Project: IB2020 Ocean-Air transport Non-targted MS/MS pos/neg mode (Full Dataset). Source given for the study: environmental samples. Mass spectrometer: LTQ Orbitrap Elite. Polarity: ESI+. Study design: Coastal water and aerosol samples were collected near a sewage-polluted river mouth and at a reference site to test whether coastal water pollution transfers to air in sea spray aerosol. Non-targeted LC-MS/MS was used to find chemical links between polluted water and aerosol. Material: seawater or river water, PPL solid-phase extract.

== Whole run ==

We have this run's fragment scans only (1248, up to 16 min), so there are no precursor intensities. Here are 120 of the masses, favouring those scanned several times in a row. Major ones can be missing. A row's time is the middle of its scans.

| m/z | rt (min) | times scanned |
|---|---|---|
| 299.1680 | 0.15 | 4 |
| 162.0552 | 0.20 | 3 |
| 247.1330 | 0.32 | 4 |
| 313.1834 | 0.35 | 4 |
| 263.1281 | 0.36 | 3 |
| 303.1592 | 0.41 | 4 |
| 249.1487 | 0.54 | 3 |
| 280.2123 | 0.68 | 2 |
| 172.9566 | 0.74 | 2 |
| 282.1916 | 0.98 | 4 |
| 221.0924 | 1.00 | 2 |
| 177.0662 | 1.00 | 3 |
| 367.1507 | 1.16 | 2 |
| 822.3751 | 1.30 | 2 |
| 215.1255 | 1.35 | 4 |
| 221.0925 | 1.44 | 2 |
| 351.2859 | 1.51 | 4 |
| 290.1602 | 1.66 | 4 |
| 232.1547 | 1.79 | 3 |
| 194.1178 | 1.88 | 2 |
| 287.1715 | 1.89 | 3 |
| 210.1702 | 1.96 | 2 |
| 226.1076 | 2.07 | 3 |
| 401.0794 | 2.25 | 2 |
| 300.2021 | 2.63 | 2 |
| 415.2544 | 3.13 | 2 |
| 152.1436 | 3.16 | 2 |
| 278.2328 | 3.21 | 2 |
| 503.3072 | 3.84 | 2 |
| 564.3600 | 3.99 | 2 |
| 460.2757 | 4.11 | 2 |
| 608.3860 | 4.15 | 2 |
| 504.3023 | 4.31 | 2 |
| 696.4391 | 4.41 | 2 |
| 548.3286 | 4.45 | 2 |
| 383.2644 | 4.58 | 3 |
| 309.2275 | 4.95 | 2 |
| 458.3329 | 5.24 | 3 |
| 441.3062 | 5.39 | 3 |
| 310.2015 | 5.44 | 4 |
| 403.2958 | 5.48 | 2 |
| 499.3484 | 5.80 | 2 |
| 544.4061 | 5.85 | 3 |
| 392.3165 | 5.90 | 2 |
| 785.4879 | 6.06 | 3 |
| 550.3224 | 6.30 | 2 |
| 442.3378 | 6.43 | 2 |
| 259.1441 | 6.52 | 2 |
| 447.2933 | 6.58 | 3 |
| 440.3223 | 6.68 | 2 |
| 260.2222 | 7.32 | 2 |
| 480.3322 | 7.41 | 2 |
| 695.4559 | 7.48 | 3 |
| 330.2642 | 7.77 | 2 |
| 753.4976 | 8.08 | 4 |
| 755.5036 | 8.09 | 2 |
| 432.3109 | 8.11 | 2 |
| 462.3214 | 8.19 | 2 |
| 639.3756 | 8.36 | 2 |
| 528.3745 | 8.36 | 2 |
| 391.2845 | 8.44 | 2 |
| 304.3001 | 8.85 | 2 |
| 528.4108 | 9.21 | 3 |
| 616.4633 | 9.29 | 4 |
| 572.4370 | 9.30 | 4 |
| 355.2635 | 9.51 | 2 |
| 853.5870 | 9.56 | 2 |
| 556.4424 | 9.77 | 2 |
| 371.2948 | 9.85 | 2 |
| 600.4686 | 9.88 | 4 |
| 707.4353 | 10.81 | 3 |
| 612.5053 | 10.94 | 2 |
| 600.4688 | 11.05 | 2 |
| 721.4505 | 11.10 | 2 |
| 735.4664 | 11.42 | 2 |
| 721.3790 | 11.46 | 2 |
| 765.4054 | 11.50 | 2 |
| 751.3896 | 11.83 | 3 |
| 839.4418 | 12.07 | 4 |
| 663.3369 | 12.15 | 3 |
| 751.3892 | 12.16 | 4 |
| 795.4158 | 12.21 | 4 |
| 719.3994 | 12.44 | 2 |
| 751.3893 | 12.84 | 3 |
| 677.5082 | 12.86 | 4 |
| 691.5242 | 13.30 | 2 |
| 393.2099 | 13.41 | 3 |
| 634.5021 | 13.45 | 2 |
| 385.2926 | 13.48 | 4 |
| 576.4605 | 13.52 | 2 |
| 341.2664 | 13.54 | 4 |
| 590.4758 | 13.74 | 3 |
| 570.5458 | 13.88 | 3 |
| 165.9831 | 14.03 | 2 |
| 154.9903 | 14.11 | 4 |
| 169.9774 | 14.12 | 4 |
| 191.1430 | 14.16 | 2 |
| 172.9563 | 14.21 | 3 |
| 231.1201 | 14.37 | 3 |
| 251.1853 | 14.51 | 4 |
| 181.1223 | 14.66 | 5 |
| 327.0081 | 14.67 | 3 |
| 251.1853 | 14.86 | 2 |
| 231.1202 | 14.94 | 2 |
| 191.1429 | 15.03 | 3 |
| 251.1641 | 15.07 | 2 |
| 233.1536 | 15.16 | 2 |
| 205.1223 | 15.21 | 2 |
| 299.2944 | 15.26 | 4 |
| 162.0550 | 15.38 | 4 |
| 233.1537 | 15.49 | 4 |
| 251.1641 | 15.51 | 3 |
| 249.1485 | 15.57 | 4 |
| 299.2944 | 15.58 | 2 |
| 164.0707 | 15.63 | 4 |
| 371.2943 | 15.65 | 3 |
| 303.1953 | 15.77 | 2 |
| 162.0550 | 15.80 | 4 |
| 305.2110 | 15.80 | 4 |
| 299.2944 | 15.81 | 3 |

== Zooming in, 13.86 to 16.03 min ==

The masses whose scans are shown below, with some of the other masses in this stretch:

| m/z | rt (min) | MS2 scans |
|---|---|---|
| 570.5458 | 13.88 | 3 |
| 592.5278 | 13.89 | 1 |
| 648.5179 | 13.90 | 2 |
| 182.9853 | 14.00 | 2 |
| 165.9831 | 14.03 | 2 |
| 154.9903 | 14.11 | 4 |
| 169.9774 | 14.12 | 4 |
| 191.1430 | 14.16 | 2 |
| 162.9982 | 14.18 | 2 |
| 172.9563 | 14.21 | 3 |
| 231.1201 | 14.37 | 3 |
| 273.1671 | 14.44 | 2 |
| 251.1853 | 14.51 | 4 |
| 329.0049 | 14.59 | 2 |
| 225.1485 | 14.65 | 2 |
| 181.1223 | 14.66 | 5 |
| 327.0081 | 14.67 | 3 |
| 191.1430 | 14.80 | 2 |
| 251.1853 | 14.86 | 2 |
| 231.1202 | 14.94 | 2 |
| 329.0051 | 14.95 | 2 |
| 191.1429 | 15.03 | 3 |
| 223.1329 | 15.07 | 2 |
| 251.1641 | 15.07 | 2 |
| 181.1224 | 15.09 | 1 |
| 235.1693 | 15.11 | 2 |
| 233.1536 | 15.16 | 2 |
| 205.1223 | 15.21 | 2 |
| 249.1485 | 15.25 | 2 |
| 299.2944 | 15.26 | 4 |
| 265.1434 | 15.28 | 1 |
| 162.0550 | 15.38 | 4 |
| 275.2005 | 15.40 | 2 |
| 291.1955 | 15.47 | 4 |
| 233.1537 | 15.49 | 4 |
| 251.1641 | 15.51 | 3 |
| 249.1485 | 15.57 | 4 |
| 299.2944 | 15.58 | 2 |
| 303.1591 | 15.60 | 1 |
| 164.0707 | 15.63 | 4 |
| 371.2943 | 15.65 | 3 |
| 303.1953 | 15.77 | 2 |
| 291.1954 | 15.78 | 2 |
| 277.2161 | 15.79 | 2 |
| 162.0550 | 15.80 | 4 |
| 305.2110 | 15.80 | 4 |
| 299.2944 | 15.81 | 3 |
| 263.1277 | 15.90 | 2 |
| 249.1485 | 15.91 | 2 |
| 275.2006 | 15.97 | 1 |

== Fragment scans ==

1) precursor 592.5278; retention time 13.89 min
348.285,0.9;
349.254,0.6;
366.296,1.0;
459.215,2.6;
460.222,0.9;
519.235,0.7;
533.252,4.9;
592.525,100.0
Ion formula C35H71NNaO4+; adduct and structure open. Another ion of the same compound would help confirm this.

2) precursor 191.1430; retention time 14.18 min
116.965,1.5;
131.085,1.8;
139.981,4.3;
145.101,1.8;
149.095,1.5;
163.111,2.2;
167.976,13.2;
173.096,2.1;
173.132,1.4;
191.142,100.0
Ion formula C13H19O+; adduct and structure open.

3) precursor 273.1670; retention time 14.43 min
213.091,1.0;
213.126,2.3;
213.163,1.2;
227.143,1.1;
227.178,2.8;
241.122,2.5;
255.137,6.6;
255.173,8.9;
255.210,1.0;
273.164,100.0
No formula scored well. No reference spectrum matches.

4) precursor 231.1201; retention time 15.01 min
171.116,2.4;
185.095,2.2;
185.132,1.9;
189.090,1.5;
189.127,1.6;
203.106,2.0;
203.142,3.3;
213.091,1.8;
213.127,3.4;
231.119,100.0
Ion formula C9H20NaO5+; adduct and structure open. Another ion of the same compound would help confirm this.

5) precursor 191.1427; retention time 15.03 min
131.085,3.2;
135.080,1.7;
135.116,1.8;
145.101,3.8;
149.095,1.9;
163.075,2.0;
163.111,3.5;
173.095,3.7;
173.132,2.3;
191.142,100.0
Ion formula C13H19O+; adduct and structure open. Estimated probability 1.00.
Assigned peaks:
191.142 C13H19O+ (precursor)
173.132 C13H17+ (loss of H2O)
163.111 C11H15O+ (loss of C2H4)
149.095 C10H13O+ (loss of C3H6)
145.101 C11H13+ (loss of C2H6O)
135.116 C10H15+ (loss of C3H4O)
135.080 C9H11O+ (loss of C4H8)
131.085 C10H11+ (loss of C3H8O)

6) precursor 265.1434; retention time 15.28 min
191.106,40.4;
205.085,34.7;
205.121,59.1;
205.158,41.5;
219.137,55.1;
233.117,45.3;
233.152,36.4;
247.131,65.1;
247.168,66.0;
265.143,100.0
Ion formula C15H21O4+; adduct and structure open. Estimated probability 1.00.
Assigned peaks:
265.143 C15H21O4+ (precursor)
247.131 C15H19O3+ (loss of H2O)
233.117 C14H17O3+ (loss of CH4O)
219.137 C14H19O2+ (loss of CH2O2)
205.121 C13H17O2+ (loss of C2H4O2)
205.085 C12H13O3+ (loss of C3H8O)
191.106 C12H15O2+ (loss of C3H6O2)

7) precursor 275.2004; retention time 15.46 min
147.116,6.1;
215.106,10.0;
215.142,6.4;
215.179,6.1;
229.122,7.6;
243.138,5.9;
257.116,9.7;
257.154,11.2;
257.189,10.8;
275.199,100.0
Tentative composition C18H27O2+. May be an in-source fragment. Estimated probability 0.78.
Assigned peaks:
275.199 C18H27O2+ (precursor)
257.189 C18H25O+ (loss of H2O)
215.179 C16H23+ (loss of C2H4O2)
215.142 C15H19O+ (loss of C3H8O)
147.116 C11H15+ (loss of C7H12O2)

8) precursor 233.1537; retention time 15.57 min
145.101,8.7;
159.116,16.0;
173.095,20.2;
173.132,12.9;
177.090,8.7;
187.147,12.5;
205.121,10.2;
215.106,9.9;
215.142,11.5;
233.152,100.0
Ion formula C15H21O2+; adduct and structure open. Estimated probability 1.00.
Assigned peaks:
233.152 C15H21O2+ (precursor)
215.142 C15H19O+ (loss of H2O)
205.121 C13H17O2+ (loss of C2H4)
187.147 C14H19+ (loss of CH2O2)
177.090 C11H13O2+ (loss of C4H8)
173.132 C13H17+ (loss of C2H4O2)
173.095 C12H13O+ (loss of C3H8O)
159.116 C12H15+ (loss of C3H6O2)
145.101 C11H13+ (loss of C4H8O2)

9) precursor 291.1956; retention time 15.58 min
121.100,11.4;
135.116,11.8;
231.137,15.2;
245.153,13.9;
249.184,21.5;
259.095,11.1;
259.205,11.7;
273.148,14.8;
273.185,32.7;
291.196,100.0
Ion formula C18H27O3+; adduct and structure open. Estimated probability 0.99.
Assigned peaks:
291.196 C18H27O3+ (precursor)
273.185 C18H25O2+ (loss of H2O)
249.184 C16H25O2+ (loss of C2H2O)
245.153 C16H21O2+ (loss of C2H6O)
231.137 C15H19O2+ (loss of C3H8O)
135.116 C10H15+ (loss of C8H12O3)
121.100 C9H13+ (loss of C9H14O3)

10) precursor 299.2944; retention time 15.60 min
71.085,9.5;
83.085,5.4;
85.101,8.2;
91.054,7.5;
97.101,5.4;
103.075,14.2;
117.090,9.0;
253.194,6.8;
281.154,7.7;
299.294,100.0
Ion C19H39O2+, likely [M+H]+ of C19H38O2; structure open. Estimated probability 0.97.
Ranked candidates for C19H38O2 [M+H]+:
Methyl stearate, CCCCCCCCCCCCCCCCCC(=O)OC (0.21)
not listed (0.79)
Assigned peaks:
299.294 C19H39O2+ (precursor)
117.090 C6H13O2+ (loss of C13H26)
103.075 C5H11O2+ (loss of C14H28)
97.101 C7H13+
85.101 C6H13+
83.085 C6H11+
71.085 C5H11+

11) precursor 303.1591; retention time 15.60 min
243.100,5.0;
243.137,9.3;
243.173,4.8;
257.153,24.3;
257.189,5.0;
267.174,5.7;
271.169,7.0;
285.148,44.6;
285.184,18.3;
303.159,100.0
Ion formula C18H23O4+; adduct and structure open. Estimated probability 0.99.
Assigned peaks:
303.159 C18H23O4+ (precursor)
285.148 C18H21O3+ (loss of H2O)
257.153 C17H21O2+ (loss of CH2O2)
243.137 C16H19O2+ (loss of C2H4O2)
243.100 C15H15O3+ (loss of C3H8O)

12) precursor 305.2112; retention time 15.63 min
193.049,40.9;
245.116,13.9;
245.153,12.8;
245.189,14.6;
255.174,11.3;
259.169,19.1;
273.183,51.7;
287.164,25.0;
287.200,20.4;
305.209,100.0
Ion formula C19H29O3+; adduct and structure open. Estimated probability 0.98.
Assigned peaks:
305.209 C19H29O3+ (precursor)
287.200 C19H27O2+ (loss of H2O)
273.183 C18H25O2+ (loss of CH4O)
259.169 C17H23O2+ (loss of C2H6O)
255.174 C18H23O+
245.189 C17H25O+ (loss of C2H4O2)
245.153 C16H21O2+ (loss of C3H8O)

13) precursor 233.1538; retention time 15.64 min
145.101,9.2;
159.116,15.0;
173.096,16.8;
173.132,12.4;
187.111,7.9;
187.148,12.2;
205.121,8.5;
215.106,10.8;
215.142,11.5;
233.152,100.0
Ion formula C15H21O2+; adduct and structure open. Estimated probability 1.00.
Assigned peaks:
233.152 C15H21O2+ (precursor)
215.142 C15H19O+ (loss of H2O)
205.121 C13H17O2+ (loss of C2H4)
187.148 C14H19+ (loss of CH2O2)
187.111 C13H15O+ (loss of C2H6O)
173.132 C13H17+ (loss of C2H4O2)
173.096 C12H13O+ (loss of C3H8O)
159.116 C12H15+ (loss of C3H6O2)
145.101 C11H13+ (loss of C4H8O2)

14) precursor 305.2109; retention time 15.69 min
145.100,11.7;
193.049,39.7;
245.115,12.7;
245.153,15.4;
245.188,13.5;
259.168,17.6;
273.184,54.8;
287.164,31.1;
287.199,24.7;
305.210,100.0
Ion formula C19H29O3+; adduct and structure open. Estimated probability 0.98.
Assigned peaks:
305.210 C19H29O3+ (precursor)
287.199 C19H27O2+ (loss of H2O)
273.184 C18H25O2+ (loss of CH4O)
259.168 C17H23O2+ (loss of C2H6O)
245.188 C17H25O+ (loss of C2H4O2)
245.153 C16H21O2+ (loss of C3H8O)
145.100 C11H13+ (loss of C8H16O3)

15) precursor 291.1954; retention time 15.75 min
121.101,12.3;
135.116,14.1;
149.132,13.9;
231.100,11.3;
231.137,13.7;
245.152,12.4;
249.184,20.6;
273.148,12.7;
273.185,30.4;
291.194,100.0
Ion formula C18H27O3+; adduct and structure open. Estimated probability 0.97.
Assigned peaks:
291.194 C18H27O3+ (precursor)
273.185 C18H25O2+ (loss of H2O)
249.184 C16H25O2+ (loss of C2H2O)
245.152 C16H21O2+ (loss of C2H6O)
231.137 C15H19O2+ (loss of C3H8O)
149.132 C11H17+ (loss of C7H10O3)
135.116 C10H15+ (loss of C8H12O3)
121.101 C9H13+ (loss of C9H14O3)

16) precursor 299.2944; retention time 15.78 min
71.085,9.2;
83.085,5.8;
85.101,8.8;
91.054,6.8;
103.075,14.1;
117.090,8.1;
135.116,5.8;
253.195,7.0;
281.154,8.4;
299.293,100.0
Ion C19H39O2+, likely [M+H]+ of C19H38O2; structure open. Estimated probability 0.98.
Ranked candidates for C19H38O2 [M+H]+:
Methyl stearate, CCCCCCCCCCCCCCCCCC(=O)OC (0.21)
not listed (0.79)
Assigned peaks:
299.293 C19H39O2+ (precursor)
135.116 C10H15+
117.090 C6H13O2+ (loss of C13H26)
103.075 C5H11O2+ (loss of C14H28)
85.101 C6H13+
83.085 C6H11+
71.085 C5H11+

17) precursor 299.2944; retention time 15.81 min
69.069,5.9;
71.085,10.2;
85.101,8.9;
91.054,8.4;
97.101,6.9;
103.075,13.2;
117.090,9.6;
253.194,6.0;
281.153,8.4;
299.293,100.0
Ion C19H39O2+, likely [M+H]+ of C19H38O2; structure open. Estimated probability 0.98.
Ranked candidates for C19H38O2 [M+H]+:
Methyl stearate, CCCCCCCCCCCCCCCCCC(=O)OC (0.21)
not listed (0.79)
Assigned peaks:
299.293 C19H39O2+ (precursor)
117.090 C6H13O2+ (loss of C13H26)
103.075 C5H11O2+ (loss of C14H28)
97.101 C7H13+
85.101 C6H13+
71.085 C5H11+
69.069 C5H9+

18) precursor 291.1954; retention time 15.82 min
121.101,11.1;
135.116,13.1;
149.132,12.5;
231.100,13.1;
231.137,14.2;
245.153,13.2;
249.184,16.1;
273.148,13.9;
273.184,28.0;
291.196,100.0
Ion formula C18H27O3+; adduct and structure open. Estimated probability 0.96.
Assigned peaks:
291.196 C18H27O3+ (precursor)
273.184 C18H25O2+ (loss of H2O)
249.184 C16H25O2+ (loss of C2H2O)
245.153 C16H21O2+ (loss of C2H6O)
231.137 C15H19O2+ (loss of C3H8O)
149.132 C11H17+ (loss of C7H10O3)
135.116 C10H15+ (loss of C8H12O3)
121.101 C9H13+ (loss of C9H14O3)

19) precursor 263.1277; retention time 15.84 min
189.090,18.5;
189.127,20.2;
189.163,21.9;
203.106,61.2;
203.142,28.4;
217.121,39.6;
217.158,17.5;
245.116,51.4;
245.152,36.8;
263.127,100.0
Ion formula C15H19O4+; adduct and structure open. Estimated probability 1.00.
Assigned peaks:
263.127 C15H19O4+ (precursor)
245.116 C15H17O3+ (loss of H2O)
217.121 C14H17O2+ (loss of CH2O2)
203.106 C13H15O2+ (loss of C2H4O2)
189.127 C13H17O+ (loss of C2H2O3)
189.090 C12H13O2+ (loss of C3H6O2)

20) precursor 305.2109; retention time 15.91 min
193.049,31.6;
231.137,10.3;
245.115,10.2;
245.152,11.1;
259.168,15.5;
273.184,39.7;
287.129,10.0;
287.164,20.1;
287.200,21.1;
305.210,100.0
Ion formula C19H29O3+; adduct and structure open. Estimated probability 0.98.
Assigned peaks:
305.210 C19H29O3+ (precursor)
287.200 C19H27O2+ (loss of H2O)
273.184 C18H25O2+ (loss of CH4O)
259.168 C17H23O2+ (loss of C2H6O)
245.152 C16H21O2+ (loss of C3H8O)
231.137 C15H19O2+ (loss of C4H10O)

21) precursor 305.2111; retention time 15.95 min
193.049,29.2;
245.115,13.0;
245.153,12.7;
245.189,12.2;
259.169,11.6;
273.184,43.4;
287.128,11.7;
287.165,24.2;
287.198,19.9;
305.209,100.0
Ion formula C19H29O3+; adduct and structure open. Estimated probability 0.98.
Assigned peaks:
305.209 C19H29O3+ (precursor)
273.184 C18H25O2+ (loss of CH4O)
245.189 C17H25O+ (loss of C2H4O2)
245.153 C16H21O2+ (loss of C3H8O)

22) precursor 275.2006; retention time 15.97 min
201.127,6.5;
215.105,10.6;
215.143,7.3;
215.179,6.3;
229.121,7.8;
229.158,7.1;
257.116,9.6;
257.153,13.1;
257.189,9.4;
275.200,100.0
Tentative composition C18H27O2+. Estimated probability 0.78.
Assigned peaks:
275.200 C18H27O2+ (precursor)
257.189 C18H25O+ (loss of H2O)
229.158 C16H21O+ (loss of C2H6O)
215.179 C16H23+ (loss of C2H4O2)
215.143 C15H19O+ (loss of C3H8O)
201.127 C14H17O+ (loss of C4H10O)

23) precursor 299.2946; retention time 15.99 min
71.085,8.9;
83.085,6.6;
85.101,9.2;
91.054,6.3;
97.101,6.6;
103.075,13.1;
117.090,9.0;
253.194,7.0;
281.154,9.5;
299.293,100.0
Ion C19H39O2+, likely [M+H]+ of C19H38O2; structure open. Estimated probability 0.97.
Ranked candidates for C19H38O2 [M+H]+:
Methyl stearate, CCCCCCCCCCCCCCCCCC(=O)OC (0.21)
not listed (0.79)
Assigned peaks:
299.293 C19H39O2+ (precursor)
117.090 C6H13O2+ (loss of C13H26)
103.075 C5H11O2+ (loss of C14H28)
97.101 C7H13+
85.101 C6H13+
83.085 C6H11+
71.085 C5H11+

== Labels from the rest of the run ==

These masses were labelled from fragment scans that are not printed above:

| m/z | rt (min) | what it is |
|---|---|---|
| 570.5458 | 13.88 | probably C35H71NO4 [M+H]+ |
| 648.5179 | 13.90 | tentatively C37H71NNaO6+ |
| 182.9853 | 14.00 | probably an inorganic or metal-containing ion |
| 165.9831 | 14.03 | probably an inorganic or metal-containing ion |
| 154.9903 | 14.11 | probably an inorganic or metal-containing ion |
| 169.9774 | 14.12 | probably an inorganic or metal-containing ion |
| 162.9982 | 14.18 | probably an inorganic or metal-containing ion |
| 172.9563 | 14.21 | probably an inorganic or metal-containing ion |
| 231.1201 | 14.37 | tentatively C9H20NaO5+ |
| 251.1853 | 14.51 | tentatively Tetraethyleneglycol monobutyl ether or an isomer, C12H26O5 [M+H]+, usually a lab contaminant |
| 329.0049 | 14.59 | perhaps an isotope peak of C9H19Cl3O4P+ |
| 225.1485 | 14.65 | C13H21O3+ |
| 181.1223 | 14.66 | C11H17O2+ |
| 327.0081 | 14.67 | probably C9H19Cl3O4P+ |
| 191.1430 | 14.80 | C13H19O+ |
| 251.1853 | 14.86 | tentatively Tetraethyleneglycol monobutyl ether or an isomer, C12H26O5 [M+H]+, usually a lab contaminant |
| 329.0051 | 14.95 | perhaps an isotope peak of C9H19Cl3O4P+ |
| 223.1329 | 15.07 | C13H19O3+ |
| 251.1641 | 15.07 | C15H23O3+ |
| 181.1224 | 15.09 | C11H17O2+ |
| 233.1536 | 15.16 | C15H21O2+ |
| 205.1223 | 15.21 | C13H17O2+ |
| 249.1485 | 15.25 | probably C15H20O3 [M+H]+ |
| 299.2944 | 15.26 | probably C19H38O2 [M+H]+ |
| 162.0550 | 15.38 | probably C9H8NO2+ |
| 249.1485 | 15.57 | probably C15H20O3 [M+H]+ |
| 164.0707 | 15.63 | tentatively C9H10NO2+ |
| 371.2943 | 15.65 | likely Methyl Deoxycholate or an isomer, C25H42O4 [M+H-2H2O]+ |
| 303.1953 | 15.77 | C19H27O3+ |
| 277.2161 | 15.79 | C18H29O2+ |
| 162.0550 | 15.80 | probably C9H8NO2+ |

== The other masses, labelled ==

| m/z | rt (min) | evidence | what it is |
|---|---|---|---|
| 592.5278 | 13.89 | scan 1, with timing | probably [M+Na]+ of the molecule that gives 570.5458 (C35H71NO4) |
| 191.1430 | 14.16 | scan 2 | probably C13H19O+ |
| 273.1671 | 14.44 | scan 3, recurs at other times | no label (perhaps background, or a peak's tail) |
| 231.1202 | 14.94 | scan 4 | probably C9H20NaO5+ |
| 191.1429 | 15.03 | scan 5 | C13H19O+ |
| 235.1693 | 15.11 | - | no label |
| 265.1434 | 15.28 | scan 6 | C15H21O4+ |
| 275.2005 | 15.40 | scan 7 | tentatively C18H27O2+ |
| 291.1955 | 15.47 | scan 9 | C18H27O3+ |
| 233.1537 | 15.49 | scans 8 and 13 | C15H21O2+ |
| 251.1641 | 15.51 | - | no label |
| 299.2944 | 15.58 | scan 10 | probably C19H38O2 [M+H]+ |
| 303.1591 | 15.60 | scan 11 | C18H23O4+ |
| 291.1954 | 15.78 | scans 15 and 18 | C18H27O3+ |
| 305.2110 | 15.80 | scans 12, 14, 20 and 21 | C19H29O3+ |
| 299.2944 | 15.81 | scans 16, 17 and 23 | probably C19H38O2 [M+H]+ |
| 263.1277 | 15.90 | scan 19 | C15H19O4+ |
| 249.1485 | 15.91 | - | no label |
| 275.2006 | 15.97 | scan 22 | tentatively C18H27O2+ |

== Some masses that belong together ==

- At 13.88 min, 2 masses probably come from one molecule, C35H71NO4: 570.5458 [M+H]+ and 592.5278 [M+Na]+.